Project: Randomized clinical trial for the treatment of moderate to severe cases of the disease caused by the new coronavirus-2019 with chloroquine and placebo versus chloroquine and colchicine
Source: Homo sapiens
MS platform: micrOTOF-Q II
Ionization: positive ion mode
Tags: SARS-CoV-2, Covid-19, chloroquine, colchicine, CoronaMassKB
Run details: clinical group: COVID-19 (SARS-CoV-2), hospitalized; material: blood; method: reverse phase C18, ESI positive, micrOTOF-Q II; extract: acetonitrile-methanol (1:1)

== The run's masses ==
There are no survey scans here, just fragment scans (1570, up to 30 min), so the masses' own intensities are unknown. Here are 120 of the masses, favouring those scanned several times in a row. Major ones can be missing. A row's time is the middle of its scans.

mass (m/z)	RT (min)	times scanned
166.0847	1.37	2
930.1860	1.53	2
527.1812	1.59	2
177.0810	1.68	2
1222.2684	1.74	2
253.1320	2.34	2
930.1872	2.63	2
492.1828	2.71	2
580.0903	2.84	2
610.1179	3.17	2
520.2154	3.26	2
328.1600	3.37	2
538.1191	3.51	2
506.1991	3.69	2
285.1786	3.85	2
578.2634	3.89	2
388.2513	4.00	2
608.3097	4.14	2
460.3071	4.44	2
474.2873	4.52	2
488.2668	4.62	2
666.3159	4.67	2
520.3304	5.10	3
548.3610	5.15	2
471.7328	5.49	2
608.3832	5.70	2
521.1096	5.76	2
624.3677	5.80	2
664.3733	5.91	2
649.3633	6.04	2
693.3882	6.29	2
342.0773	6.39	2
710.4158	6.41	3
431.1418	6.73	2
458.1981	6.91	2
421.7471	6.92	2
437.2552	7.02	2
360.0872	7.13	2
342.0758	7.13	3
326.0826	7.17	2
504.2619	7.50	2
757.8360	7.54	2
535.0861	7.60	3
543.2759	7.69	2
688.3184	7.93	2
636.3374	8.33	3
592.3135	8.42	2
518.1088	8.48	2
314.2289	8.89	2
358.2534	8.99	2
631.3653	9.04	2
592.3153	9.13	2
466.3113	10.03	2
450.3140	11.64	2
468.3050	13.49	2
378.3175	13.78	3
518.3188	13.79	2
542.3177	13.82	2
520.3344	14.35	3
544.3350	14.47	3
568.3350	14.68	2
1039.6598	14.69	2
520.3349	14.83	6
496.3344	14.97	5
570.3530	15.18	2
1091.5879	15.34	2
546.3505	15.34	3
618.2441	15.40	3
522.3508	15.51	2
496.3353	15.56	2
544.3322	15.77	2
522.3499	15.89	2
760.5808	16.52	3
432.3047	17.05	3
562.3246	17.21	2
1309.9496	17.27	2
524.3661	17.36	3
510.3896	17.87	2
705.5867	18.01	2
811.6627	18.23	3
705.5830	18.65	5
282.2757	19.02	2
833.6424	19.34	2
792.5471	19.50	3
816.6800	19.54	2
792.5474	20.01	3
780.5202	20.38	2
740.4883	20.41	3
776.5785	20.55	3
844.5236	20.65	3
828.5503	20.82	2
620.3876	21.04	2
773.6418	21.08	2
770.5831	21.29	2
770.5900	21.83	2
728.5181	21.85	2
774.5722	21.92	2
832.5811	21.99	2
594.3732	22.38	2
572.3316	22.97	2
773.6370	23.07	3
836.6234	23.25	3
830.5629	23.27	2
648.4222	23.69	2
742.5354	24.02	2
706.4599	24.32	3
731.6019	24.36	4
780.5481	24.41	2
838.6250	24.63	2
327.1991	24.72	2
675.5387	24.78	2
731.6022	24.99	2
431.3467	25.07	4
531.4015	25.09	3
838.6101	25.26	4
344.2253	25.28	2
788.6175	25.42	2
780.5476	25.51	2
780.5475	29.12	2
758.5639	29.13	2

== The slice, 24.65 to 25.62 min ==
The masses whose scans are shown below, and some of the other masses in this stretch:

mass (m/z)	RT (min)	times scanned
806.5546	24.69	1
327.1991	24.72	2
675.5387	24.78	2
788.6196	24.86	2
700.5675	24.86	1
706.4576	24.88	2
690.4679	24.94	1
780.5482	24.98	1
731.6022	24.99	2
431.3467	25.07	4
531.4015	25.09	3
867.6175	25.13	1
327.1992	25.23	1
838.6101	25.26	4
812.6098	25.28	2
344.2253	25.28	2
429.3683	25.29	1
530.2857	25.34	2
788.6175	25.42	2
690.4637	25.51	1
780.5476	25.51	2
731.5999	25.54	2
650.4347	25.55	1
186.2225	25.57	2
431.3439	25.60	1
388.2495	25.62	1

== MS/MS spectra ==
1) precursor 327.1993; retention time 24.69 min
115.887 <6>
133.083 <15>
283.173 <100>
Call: Likely heptaethylene glycol, OCCOCCOCCOCCOCCOCCOCCO (C14H30O8, [M+H]+). (p = 0.82).
Structure candidates for C14H30O8 [M+H]+, most likely first: heptaethylene glycol, OCCOCCOCCOCCOCCOCCOCCO (0.82) | other (0.18)

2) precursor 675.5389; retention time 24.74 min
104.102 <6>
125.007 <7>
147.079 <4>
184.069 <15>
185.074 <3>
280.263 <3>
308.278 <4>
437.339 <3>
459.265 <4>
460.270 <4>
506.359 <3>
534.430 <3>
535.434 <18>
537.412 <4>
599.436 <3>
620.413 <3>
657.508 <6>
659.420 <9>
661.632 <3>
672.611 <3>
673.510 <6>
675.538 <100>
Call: Likely the lipid SM 32:1;O2 (C37H75N2O6P, [M+H]+).

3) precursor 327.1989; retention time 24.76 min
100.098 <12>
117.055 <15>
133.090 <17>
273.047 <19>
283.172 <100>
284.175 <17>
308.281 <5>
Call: [M+H]+ of C14H30O8; best candidate, uncertain: heptaethylene glycol, OCCOCCOCCOCCOCCOCCOCCO. (p = 0.64).
Structure candidates for C14H30O8 [M+H]+, most likely first: heptaethylene glycol, OCCOCCOCCOCCOCCOCCOCCO (0.64) | other (0.36)

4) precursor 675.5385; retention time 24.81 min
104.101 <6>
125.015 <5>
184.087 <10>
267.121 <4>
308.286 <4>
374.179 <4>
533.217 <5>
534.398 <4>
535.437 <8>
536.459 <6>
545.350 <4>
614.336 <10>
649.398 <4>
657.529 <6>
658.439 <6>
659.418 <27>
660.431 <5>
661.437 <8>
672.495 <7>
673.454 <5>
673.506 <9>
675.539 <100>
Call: Ion formula probably C37H76N2O6P+. This scan alone may not settle the call.

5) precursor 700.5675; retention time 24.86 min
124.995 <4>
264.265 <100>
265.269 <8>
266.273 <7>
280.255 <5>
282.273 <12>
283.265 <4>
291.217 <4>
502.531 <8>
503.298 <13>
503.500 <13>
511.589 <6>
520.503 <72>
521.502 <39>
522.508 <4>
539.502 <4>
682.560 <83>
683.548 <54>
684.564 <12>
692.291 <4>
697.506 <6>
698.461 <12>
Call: Assigned ions: 682.560 C40H76NO7+, 520.503 C34H66NO2+, 264.265 C18H34N+. Level 3: HexCer 18:1;O2/16:0 | C40H77NO8 | [M+H]+.

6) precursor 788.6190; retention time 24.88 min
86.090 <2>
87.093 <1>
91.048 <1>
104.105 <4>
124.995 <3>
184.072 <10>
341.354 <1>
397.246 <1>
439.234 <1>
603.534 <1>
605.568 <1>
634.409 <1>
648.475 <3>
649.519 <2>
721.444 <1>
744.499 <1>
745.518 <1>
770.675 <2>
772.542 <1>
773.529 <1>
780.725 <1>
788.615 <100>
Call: By mass alone: 104.105 C5H14NO+, 87.093 C4H11N2+. Often a marker: 104.105 (choline); isomers are possible.

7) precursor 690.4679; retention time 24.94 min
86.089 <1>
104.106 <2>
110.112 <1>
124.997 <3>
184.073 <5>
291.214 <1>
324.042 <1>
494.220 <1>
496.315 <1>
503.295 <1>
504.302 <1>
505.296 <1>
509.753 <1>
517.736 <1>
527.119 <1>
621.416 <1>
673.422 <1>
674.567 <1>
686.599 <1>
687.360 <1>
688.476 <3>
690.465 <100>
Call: Fragment formulas: 504.302 C25H47NO7P+, 184.073 C5H15NO4P+, 104.106 C5H14NO+. Tentatively the lipid PS 30:0 (C36H70NO10P, [M+H-H2O]+).

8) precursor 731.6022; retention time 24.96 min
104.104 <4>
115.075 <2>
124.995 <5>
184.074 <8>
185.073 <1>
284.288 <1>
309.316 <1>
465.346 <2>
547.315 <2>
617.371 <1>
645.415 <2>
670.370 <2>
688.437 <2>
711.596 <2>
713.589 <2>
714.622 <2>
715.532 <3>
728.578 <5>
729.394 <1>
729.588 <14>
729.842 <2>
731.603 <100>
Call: SM 36:1;O2, C41H83N2O6P, [M+H]+; sphingomyelin by its class-specific fragments.

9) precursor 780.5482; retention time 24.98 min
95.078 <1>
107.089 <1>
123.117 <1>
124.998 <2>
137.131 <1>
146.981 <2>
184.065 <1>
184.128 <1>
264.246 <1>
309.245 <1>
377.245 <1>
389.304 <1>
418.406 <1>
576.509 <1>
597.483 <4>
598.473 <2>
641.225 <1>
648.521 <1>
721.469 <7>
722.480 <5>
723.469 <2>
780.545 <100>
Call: C42H80NNaO8P+; most likely C42H80NO8P as [M+Na]+. No structure assigned. (p = 0.81) Class: Glycerophospholipids.

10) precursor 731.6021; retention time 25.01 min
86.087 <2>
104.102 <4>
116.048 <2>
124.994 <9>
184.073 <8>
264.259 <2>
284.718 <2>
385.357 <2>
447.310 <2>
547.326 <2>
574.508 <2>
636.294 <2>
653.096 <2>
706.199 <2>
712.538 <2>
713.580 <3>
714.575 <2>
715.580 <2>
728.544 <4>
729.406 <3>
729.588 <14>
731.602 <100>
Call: Assigned product ions: 715.580 C40H80N2O6P+, 714.575 C41H81NO6P+, 184.073 C5H15NO4P+, 116.048 C8H6N+. Lipid: SM 36:1;O2 (C41H83N2O6P, [M+H]+).

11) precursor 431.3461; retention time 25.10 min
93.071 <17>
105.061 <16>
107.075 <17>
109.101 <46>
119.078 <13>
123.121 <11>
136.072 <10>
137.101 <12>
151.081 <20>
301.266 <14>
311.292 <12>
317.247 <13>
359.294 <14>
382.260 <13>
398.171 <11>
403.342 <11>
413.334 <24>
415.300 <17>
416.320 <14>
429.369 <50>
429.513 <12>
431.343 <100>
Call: Neutral losses: H2O to 413.334. By mass alone: 93.071 C7H9+.

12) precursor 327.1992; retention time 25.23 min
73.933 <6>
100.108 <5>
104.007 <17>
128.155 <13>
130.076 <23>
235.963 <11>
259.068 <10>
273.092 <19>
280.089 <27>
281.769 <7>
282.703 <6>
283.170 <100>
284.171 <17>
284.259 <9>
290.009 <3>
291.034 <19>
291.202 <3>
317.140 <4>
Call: Ion formula probably C14H31O8+. Another ion of the same compound would help confirm this. Much of the strong signal is not assigned to this ion.

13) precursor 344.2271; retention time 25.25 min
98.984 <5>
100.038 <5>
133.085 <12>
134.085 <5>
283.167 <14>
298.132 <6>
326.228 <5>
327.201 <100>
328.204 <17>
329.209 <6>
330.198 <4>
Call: Neutral losses: NH3 to 327.201.

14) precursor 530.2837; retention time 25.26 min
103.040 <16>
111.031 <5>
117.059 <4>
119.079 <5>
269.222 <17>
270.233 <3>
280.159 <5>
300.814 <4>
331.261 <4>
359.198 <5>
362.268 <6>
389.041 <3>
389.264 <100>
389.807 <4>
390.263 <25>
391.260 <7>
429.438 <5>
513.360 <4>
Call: C26H45NO8P+; most likely C26H44NO8P as [M+H]+. No structure assigned. (p = 0.92). Class: Glycerophospholipids. This scan alone may not settle the call.
Structure candidates for C26H44NO8P [M+H]+, most likely first: CCCCCC=CCC=CCC=CCC=CCCCC(=O)OC(COC=O)COP(=O)(O)OCCN (in silico) (0.09) | CCCCCC=CCC=CCC=CCC=CCCCC(=O)OCC(COP(=O)(O)OCCN)OC=O (in silico) (0.07) | other (0.84)

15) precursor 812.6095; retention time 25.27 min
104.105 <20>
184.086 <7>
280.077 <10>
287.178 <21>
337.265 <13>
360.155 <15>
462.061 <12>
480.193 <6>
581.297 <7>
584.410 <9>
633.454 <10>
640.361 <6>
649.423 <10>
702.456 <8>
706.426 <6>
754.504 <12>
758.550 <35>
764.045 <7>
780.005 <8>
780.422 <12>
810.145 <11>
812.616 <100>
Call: Ion formula probably C46H87NO8P+. This scan alone may not settle the call.

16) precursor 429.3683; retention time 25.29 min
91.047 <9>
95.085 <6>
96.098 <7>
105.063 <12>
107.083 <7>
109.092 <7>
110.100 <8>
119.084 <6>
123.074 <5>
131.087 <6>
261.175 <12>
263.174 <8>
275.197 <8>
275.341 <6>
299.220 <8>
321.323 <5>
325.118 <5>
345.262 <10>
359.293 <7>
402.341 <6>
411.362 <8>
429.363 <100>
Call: By mass alone: 95.085 C7H11+.

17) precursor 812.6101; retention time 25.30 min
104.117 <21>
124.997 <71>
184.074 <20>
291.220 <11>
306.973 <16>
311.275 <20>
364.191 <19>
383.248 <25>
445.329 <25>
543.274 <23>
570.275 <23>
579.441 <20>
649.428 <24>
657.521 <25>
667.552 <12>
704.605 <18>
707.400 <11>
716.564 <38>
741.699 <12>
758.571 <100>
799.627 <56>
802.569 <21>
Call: Tentatively the lipid PC 38:3 (C46H86NO8P, [M+H]+). This scan alone may not settle the call. (p = 0.67)

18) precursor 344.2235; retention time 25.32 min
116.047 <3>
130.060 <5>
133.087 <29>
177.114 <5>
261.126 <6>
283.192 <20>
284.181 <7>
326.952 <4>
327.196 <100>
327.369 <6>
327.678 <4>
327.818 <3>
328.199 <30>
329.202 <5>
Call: Ion formula probably C14H34NO8+. This scan alone may not settle the call.

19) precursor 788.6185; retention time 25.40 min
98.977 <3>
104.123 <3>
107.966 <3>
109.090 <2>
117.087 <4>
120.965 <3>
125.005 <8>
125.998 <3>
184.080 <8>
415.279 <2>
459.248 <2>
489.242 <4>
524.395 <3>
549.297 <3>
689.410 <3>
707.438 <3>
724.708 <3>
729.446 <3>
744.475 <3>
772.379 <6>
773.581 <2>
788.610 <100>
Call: Ion formula probably C44H87NO8P+. This scan alone may not settle the call.

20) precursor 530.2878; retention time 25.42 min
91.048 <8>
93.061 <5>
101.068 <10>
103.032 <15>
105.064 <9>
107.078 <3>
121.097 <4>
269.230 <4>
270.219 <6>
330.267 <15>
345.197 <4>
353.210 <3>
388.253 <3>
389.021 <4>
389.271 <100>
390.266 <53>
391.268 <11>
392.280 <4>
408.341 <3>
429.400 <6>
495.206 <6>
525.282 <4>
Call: Ion formula probably C26H45NO8P+.

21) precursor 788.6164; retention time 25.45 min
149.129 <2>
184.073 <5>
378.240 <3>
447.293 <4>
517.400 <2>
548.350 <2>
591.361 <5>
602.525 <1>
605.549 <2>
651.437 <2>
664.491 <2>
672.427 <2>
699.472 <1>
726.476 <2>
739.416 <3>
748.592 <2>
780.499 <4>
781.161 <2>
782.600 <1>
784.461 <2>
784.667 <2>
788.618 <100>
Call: phosphatidylcholine; PC 36:1; C44H86NO8P; [M+H]+.

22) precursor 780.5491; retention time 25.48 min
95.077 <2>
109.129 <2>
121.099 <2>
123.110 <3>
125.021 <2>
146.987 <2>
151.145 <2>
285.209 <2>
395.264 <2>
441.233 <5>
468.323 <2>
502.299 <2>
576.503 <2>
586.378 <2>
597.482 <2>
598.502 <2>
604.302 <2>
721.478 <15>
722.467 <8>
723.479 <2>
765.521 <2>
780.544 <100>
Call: Ion formula probably C42H80NNaO8P+. (p = 0.67)

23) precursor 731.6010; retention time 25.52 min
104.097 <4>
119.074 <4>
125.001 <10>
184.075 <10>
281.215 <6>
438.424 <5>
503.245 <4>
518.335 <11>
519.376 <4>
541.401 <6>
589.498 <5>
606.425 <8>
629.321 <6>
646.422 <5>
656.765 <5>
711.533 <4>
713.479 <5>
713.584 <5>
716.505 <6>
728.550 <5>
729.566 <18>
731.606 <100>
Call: Ion formula probably C41H84N2O6P+.

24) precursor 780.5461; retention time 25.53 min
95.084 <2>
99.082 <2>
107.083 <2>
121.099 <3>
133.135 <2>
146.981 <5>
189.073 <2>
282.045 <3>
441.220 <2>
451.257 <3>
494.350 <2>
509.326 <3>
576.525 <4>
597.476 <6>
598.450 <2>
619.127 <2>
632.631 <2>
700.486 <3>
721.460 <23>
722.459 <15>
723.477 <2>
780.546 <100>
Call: Ion formula probably C42H80NNaO8P+. Another ion of the same compound would help confirm this.

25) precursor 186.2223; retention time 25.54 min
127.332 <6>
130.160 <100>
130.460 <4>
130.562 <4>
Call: Ion formula probably C12H28N+. This scan alone may not settle the call.

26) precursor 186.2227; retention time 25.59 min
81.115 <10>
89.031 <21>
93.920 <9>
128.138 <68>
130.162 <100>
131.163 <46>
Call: Ion formula probably C12H28N+. This scan alone may not settle the call. Much of the strong signal is not assigned to this ion.

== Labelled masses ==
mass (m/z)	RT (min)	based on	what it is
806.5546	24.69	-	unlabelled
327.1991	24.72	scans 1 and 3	likely heptaethylene glycol, C14H30O8 [M+H]+, usually a lab contaminant
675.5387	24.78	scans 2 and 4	likely SM 32:1;O2, C37H75N2O6P [M+H]+
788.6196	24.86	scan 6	unlabelled
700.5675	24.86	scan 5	HexCer 18:1;O2/16:0, C40H77NO8 [M+H]+
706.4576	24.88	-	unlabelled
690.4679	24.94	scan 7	tentatively PS 30:0, C36H70NO10P [M+H-H2O]+
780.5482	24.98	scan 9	probably C42H80NO8P [M+Na]+
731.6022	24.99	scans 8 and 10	SM 36:1;O2, C41H83N2O6P [M+H]+
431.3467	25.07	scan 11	unlabelled
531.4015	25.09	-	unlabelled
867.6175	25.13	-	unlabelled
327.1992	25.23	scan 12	tentatively C14H31O8+ (the spectrum may be mixed)
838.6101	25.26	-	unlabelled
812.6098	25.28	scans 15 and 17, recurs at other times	tentatively PC 38:3, C46H86NO8P [M+H]+ (perhaps background, or a peak's tail)
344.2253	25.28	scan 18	tentatively C14H34NO8+
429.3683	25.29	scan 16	unlabelled
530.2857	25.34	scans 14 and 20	probably C26H44NO8P [M+H]+
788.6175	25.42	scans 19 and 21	PC 36:1, C44H86NO8P [M+H]+
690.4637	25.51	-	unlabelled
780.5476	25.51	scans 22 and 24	tentatively C42H80NNaO8P+
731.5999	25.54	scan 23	tentatively C41H84N2O6P+
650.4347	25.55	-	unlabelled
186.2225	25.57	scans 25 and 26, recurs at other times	tentatively C12H28N+ (perhaps background, or a peak's tail)
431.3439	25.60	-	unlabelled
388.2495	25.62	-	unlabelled